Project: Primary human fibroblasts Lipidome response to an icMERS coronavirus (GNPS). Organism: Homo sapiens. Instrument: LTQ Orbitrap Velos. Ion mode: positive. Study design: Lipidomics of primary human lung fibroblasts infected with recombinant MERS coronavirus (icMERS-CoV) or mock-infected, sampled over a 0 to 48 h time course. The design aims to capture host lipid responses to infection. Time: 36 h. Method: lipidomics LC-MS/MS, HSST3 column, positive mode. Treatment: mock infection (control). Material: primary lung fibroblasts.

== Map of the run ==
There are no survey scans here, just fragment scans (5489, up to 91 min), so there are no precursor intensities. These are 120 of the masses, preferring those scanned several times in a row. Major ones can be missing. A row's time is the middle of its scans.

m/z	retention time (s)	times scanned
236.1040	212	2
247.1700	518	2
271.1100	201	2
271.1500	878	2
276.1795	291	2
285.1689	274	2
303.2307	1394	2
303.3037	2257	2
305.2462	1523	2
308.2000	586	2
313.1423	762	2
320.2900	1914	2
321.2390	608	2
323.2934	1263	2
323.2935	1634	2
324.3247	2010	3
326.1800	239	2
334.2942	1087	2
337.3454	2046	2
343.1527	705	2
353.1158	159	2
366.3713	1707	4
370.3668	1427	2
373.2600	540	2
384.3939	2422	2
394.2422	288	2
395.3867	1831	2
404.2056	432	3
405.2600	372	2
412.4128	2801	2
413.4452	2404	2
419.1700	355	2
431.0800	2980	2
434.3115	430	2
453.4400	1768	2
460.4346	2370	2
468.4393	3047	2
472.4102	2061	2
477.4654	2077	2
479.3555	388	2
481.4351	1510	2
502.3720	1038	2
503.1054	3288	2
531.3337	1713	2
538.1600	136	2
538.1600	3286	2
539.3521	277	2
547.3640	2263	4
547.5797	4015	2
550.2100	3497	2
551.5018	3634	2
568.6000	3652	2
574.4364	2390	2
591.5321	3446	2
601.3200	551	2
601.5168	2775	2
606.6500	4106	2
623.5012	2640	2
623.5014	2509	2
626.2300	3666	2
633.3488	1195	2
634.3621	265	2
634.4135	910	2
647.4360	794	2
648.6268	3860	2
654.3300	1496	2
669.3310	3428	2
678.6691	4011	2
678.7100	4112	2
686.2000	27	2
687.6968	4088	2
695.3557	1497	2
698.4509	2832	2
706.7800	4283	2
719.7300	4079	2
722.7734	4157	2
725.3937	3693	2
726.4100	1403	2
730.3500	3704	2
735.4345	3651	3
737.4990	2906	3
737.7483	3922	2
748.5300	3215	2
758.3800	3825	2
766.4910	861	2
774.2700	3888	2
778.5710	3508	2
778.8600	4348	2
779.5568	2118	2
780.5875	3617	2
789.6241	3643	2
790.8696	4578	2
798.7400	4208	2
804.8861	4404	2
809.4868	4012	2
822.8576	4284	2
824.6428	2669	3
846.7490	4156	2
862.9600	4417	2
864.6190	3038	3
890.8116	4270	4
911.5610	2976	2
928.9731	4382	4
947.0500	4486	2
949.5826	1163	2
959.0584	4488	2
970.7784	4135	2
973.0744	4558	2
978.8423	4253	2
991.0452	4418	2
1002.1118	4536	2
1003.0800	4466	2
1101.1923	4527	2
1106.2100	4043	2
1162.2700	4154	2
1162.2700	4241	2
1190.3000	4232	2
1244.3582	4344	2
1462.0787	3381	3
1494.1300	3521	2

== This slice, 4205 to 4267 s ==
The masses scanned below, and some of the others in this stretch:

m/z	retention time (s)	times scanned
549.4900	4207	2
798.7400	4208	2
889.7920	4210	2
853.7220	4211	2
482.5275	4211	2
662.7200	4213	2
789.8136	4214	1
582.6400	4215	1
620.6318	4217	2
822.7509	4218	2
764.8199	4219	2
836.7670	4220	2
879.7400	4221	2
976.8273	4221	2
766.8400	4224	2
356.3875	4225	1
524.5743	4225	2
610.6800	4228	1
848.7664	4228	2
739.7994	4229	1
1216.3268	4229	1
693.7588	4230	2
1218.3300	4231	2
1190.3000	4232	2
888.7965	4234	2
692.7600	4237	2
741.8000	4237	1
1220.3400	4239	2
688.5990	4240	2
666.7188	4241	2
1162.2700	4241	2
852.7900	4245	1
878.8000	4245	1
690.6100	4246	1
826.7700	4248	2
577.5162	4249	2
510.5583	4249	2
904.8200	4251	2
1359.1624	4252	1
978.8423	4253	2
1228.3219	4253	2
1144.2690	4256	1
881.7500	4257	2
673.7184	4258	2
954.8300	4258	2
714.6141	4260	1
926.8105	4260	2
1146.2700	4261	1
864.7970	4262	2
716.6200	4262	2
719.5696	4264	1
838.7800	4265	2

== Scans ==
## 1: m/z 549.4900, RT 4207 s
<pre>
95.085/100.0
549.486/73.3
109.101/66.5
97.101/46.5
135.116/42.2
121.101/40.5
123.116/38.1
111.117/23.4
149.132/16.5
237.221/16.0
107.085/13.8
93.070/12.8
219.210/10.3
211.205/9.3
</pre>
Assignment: Ion C35H65O4+, likely [M+H-H2O]+ of C35H66O5; structure open. Class: Glycerolipids.
Peak assignments: 93.070 = C7H9+; 95.085 = C7H11+; 97.101 = C7H13+; 107.085 = C8H11+; 109.101 = C8H13+; 111.117 = C8H15+; 121.101 = C9H13+; 123.116 = C9H15+; 135.116 = C10H15+; 149.132 = C11H17+; 211.205 = C14H27O+; 219.210 = C16H27+; 237.221 = C16H29O+; 549.486 = C35H65O4+ precursor

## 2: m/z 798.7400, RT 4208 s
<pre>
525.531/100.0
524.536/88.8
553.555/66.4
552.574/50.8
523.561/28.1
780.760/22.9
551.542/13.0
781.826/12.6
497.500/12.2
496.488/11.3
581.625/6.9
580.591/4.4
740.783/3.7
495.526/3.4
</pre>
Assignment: Best ion formula, uncertain: C49H98NO6+. The selected precursor is its M+2 isotope peak.

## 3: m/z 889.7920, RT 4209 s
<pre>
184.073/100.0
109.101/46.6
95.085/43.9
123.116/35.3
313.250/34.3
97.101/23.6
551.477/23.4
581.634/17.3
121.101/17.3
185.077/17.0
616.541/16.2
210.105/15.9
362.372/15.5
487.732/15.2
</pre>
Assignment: Low-mass fragments fit 123.116 C9H15+, 121.101 C9H13+, 109.101 C8H13+, 97.101 C7H13+, 95.085 C7H11+.

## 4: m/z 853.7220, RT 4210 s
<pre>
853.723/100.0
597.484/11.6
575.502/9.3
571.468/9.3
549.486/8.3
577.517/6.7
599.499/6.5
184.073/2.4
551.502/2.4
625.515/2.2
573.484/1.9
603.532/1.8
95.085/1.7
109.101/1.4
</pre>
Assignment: Ion C53H98NaO6+, likely [M+Na]+ of C53H98O6; structure open. Class: Glycerolipids.
Peak assignments: 95.085 = C7H11+; 109.101 = C8H13+; 597.484 = C37H66NaO4+; 625.515 = C39H70NaO4+; 853.723 = C53H98NaO6+ precursor

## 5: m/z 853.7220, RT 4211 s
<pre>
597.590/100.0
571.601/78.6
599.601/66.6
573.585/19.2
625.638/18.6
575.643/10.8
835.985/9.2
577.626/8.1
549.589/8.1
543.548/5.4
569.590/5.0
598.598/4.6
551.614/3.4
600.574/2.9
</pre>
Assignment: Ion formula C53H98NaO6+; adduct and structure open. This scan alone may not settle the call.

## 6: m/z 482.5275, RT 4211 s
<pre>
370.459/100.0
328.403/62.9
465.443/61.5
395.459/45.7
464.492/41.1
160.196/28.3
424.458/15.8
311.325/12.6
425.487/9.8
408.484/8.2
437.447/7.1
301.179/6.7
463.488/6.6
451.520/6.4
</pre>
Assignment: Ion formula C32H68NO+; adduct and structure open. This scan alone may not settle the call. Much of the strong signal is not assigned to this ion.

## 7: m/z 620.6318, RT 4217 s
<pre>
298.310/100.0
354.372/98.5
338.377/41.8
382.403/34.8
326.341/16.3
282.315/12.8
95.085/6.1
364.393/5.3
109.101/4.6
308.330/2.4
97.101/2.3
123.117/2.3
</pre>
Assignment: Ion formula C41H82NO2+; adduct and structure open.
Peak assignments: 95.085 = C7H11+; 109.101 = C8H13+; 282.315 = C19H40N+; 298.310 = C19H40NO+; 326.341 = C21H44NO+; 338.377 = C23H48N+; 354.372 = C23H48NO+; 364.393 = C25H50N+; 382.403 = C25H52NO+

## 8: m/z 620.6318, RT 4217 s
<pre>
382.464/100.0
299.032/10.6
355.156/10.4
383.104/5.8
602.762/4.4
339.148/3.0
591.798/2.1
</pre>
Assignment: Ion formula C41H82NO2+; adduct and structure open. This scan alone may not settle the call.

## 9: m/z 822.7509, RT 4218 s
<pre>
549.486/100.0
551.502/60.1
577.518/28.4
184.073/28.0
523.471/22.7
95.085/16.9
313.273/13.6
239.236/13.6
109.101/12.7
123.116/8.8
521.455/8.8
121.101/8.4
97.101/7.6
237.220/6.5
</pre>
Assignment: triacylglycerol; TG 48:1; C51H96O6; [M+NH4]+.
Peak assignments: 95.085 = C7H11+; 97.101 = C7H13+; 109.101 = C8H13+; 121.101 = C9H13+; 123.116 = C9H15+; 237.220 = C16H29O+; 239.236 = C16H31O+; 313.273 = C19H37O3+; 521.455 = C33H61O4+; 523.471 = C33H63O4+; 549.486 = C35H65O4+; 551.502 = C35H67O4+; 577.518 = C37H69O4+

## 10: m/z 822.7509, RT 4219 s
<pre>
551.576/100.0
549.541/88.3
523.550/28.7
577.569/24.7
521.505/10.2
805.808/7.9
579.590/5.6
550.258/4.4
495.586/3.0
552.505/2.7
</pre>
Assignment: Ion C51H100NO6+, likely [M+NH4]+ of C51H96O6; structure open.

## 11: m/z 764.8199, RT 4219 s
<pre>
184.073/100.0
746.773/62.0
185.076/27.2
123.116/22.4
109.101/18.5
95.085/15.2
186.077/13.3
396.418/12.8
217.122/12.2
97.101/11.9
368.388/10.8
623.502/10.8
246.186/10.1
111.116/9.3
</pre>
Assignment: Low-mass fragments fit 123.116 C9H15+, 111.116 C8H15+, 109.101 C8H13+, 97.101 C7H13+, 95.085 C7H11+.

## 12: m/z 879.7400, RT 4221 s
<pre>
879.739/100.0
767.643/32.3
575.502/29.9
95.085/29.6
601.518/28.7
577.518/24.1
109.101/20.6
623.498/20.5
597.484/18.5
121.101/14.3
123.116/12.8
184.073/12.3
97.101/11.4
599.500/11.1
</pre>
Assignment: Low-mass fragments fit 123.116 C9H15+, 121.101 C9H13+, 109.101 C8H13+, 97.101 C7H13+, 95.085 C7H11+.

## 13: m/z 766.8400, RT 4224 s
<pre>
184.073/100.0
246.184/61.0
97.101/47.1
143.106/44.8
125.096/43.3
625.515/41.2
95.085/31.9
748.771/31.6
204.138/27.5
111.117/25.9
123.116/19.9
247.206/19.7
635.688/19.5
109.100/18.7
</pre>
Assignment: Low-mass fragments fit 123.116 C9H15+, 111.117 C8H15+, 109.100 C8H13+, 97.101 C7H13+, 95.085 C7H11+.

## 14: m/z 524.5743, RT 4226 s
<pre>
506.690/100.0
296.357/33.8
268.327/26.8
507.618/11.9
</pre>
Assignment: Likely inorganic or metal-containing ion.

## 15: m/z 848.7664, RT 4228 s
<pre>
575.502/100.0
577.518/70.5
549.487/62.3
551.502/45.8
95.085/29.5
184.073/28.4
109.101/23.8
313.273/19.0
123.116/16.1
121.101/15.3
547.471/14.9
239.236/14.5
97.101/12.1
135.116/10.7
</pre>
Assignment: [M+NH4]+ of TG 50:2, C53H98O6 (rule-based lipid annotation). Sum composition; the individual chains are not resolved.
Peak assignments: 95.085 = C7H11+; 97.101 = C7H13+; 109.101 = C8H13+; 121.101 = C9H13+; 123.116 = C9H15+; 135.116 = C10H15+; 239.236 = C16H31O+; 313.273 = C19H37O3+; 547.471 = C35H63O4+; 549.487 = C35H65O4+; 551.502 = C35H67O4+; 575.502 = C37H67O4+; 577.518 = C37H69O4+

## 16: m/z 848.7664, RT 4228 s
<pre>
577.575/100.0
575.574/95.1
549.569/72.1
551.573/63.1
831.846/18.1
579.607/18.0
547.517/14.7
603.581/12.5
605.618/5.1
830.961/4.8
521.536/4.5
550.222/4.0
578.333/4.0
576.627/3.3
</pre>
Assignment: Ion formula C53H102NO6+; adduct and structure open. This scan alone may not settle the call.
Peak assignments: 551.573 = C37H75O2+; 575.574 = C39H75O2+; 579.607 = C39H79O2+; 605.618 = C41H81O2+

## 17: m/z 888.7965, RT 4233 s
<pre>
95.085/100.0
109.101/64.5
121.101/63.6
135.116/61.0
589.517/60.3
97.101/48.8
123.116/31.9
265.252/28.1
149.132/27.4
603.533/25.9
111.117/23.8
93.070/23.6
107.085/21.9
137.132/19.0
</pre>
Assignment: Lipid: TG 53:3 (C56H102O6, [M+NH4]+). Sum composition; the individual chains are not resolved.
Peak assignments: 93.070 = C7H9+; 95.085 = C7H11+; 97.101 = C7H13+; 107.085 = C8H11+; 109.101 = C8H13+; 111.117 = C8H15+; 121.101 = C9H13+; 123.116 = C9H15+; 135.116 = C10H15+; 137.132 = C10H17+; 149.132 = C11H17+; 265.252 = C18H33O+; 589.517 = C38H69O4+; 603.533 = C39H71O4+

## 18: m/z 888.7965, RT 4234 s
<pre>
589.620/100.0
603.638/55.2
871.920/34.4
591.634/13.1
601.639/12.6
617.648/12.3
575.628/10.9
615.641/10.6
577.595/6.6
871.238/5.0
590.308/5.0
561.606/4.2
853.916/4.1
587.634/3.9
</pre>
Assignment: Best ion formula, uncertain: C56H106NO6+. This scan alone may not settle the call.

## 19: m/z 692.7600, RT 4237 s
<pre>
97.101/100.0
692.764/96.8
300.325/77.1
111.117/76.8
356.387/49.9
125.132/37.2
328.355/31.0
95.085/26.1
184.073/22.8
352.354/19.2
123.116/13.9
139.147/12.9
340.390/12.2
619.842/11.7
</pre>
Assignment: Likely inorganic or metal-containing ion. This scan alone may not settle the call.

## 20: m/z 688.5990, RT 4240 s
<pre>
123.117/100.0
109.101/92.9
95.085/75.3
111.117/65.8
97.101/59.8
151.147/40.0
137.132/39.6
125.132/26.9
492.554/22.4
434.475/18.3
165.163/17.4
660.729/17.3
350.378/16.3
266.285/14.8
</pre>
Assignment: Best ion formula, uncertain: C47H78NO2+.
Peak assignments: 95.085 = C7H11+; 97.101 = C7H13+; 109.101 = C8H13+; 111.117 = C8H15+; 123.117 = C9H15+; 125.132 = C9H17+; 137.132 = C10H17+; 151.147 = C11H19+; 165.163 = C12H21+; 266.285 = C18H36N+; 350.378 = C24H48N+

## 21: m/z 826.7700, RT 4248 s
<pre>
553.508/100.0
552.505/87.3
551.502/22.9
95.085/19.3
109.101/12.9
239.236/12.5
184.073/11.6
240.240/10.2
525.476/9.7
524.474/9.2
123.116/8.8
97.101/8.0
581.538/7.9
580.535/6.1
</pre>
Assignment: Low-mass fragments fit 123.116 C9H15+, 109.101 C8H13+, 97.101 C7H13+, 95.085 C7H11+.

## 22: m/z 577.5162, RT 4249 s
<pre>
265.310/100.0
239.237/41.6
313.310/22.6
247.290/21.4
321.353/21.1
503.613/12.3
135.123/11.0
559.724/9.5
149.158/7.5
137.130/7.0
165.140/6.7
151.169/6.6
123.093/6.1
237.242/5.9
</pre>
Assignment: Best ion formula, uncertain: C37H69O4+.

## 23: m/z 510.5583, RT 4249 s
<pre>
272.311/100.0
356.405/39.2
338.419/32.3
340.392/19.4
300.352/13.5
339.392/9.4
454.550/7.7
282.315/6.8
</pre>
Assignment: Ion formula C34H72NO+; adduct and structure open. This scan alone may not settle the call. Much of the strong signal is not assigned to this ion.

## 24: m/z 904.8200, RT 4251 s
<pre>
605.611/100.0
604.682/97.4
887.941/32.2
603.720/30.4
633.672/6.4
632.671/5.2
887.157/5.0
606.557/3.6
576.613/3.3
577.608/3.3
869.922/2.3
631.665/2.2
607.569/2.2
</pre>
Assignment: Best ion formula, uncertain: C57H108NO6+. The selected precursor is its M+2 isotope peak.

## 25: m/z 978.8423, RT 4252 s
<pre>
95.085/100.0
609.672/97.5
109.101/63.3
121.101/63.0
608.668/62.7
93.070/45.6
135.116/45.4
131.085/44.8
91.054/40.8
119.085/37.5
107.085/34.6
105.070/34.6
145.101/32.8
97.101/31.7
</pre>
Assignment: Best ion formula, uncertain: C63H112NO6+. Class: Glycerolipids.
Peak assignments: 91.054 = C7H7+; 93.070 = C7H9+; 95.085 = C7H11+; 97.101 = C7H13+; 105.070 = C8H9+; 107.085 = C8H11+; 109.101 = C8H13+; 119.085 = C9H11+; 121.101 = C9H13+; 131.085 = C10H11+; 135.116 = C10H15+; 145.101 = C11H13+; 608.668 = C41H86NO+

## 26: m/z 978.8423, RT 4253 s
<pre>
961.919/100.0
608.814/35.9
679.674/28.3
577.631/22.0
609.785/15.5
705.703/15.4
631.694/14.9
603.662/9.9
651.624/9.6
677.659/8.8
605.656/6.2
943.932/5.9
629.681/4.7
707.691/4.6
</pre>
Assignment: Best ion formula, uncertain: C63H112NO6+.

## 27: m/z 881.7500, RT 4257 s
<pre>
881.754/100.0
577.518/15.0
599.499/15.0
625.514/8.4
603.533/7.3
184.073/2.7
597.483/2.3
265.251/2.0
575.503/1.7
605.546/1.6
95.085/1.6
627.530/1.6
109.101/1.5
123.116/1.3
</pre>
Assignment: Ion C55H102NaO6+, likely [M+Na]+ of C55H102O6; structure open. Class: Glycerolipids.
Peak assignments: 95.085 = C7H11+; 109.101 = C8H13+; 123.116 = C9H15+; 597.483 = C37H66NaO4+; 625.514 = C39H70NaO4+; 881.754 = C55H102NaO6+ precursor

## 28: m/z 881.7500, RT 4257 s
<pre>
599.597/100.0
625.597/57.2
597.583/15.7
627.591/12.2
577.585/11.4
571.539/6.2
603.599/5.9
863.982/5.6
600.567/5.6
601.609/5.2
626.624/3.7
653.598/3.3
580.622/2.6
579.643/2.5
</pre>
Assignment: Ion C55H102NaO6+, likely [M+Na]+ of C55H102O6; structure open. Class: Glycerolipids. This scan alone may not settle the call.
Peak assignments: 597.583 = C38H77O4+; 599.597 = C38H79O4+; 627.591 = C39H79O5+

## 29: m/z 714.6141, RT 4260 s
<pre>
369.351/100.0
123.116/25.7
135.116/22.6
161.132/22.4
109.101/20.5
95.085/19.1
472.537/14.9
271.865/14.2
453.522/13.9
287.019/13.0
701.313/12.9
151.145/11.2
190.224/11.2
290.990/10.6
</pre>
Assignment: CE 22:6, C49H76O2, [M+NH4]+; cholesteryl ester by its class-specific fragments. The chain is known only by its carbons and double bonds.
Peak assignments: 95.085 = C7H11+; 109.101 = C8H13+; 123.116 = C9H15+; 135.116 = C10H15+; 161.132 = C12H17+; 369.351 = C27H45+

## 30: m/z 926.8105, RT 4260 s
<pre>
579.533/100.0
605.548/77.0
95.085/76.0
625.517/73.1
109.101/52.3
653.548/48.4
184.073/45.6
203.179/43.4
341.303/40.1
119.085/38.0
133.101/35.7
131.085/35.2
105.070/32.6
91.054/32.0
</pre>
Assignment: triacylglycerol; TG 56:5; C59H104O6; [M+NH4]+. Sum composition; the individual chains are not resolved.
Peak assignments: 91.054 = C7H7+; 95.085 = C7H11+; 105.070 = C8H9+; 109.101 = C8H13+; 119.085 = C9H11+; 131.085 = C10H11+; 133.101 = C10H13+; 203.179 = C15H23+; 341.303 = C21H41O3+; 579.533 = C37H71O4+; 605.548 = C39H73O4+; 625.517 = C41H69O4+; 653.548 = C43H73O4+

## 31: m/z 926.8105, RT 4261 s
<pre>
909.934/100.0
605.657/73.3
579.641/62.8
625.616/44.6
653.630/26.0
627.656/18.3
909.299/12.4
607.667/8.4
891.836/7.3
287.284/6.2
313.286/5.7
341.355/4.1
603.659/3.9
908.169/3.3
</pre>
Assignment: Best ion formula, uncertain: C59H108NO6+.
Peak assignments: 579.641 = C40H83O+; 605.657 = C42H85O+; 625.616 = C43H79NO+•

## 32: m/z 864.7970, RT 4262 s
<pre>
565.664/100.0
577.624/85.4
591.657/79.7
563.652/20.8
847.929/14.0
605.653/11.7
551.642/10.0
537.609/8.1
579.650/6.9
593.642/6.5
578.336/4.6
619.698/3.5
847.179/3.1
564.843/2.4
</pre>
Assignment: Ion formula C54H106NO6+; adduct and structure open. This scan alone may not settle the call.

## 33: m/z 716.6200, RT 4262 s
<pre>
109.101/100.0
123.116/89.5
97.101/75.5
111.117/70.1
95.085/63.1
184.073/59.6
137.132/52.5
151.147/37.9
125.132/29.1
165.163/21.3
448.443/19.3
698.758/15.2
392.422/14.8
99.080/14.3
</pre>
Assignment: Low-mass fragments fit 165.163 C12H21+, 151.147 C11H19+, 137.132 C10H17+, 125.132 C9H17+, 123.116 C9H15+, 111.117 C8H15+, 109.101 C8H13+, 97.101 C7H13+, 95.085 C7H11+. Tentative formulas, best first: C45H82NO5+, score 0.24.

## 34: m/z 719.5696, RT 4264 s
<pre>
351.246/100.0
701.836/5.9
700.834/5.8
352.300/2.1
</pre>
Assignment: Appears at about the same time as scan 29, and together they fit one molecule, C49H76O2, as [M+NH4]+ there and [M+Na]+ here. So this ion is probably C49H76NaO2+.

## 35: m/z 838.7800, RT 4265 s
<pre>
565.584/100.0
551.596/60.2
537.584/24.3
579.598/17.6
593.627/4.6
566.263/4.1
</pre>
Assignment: Ion formula C52H104NO6+; adduct and structure open. This scan alone may not settle the call.

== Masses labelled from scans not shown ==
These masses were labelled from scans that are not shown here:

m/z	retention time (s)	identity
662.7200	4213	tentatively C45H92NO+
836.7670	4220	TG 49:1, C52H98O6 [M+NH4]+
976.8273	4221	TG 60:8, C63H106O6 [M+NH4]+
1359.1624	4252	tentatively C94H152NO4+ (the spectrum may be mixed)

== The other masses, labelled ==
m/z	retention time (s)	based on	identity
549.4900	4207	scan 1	probably C35H66O5 [M+H-H2O]+
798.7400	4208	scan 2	perhaps an isotope peak of C49H98NO6+
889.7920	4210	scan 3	unassigned
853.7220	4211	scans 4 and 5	probably C53H98O6 [M+Na]+
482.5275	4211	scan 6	probably C32H68NO+ (the spectrum may be mixed)
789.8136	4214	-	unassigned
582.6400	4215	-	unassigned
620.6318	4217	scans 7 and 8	C41H82NO2+
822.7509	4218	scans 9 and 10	TG 48:1, C51H96O6 [M+NH4]+
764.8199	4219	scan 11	unassigned
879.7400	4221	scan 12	unassigned
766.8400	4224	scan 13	unassigned
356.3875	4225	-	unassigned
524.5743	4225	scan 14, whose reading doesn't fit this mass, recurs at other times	unassigned (perhaps background, or a peak's tail)
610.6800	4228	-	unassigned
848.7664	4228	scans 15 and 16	TG 50:2, C53H98O6 [M+NH4]+
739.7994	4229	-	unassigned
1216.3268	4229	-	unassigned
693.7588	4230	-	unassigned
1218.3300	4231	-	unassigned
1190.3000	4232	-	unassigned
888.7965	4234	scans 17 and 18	TG 53:3, C56H102O6 [M+NH4]+
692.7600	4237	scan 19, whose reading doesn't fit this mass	unassigned
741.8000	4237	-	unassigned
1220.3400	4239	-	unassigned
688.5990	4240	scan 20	tentatively C47H78NO2+
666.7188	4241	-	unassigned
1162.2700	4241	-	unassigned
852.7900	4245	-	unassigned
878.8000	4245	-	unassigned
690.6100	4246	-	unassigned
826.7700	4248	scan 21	unassigned
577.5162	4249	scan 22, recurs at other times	tentatively C37H69O4+ (perhaps background, or a peak's tail)
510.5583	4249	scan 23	probably C34H72NO+ (the spectrum may be mixed)
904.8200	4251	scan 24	perhaps an isotope peak of C57H108NO6+
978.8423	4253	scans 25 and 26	tentatively C63H112NO6+
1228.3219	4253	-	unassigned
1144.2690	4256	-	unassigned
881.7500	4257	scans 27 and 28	probably C55H102O6 [M+Na]+
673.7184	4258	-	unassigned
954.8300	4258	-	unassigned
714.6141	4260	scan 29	CE 22:6, C49H76O2 [M+NH4]+
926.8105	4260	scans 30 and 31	TG 56:5, C59H104O6 [M+NH4]+
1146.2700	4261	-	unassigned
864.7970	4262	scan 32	probably C54H106NO6+
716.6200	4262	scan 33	unassigned
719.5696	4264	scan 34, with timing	probably [M+Na]+ of the molecule that gives 714.6141 (CE 22:6)
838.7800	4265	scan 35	probably C52H104NO6+

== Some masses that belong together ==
- At 4260 s, 2 masses probably come from one molecule, CE 22:6 (C49H76O2): 714.6141 [M+NH4]+ and 719.5696 [M+Na]+.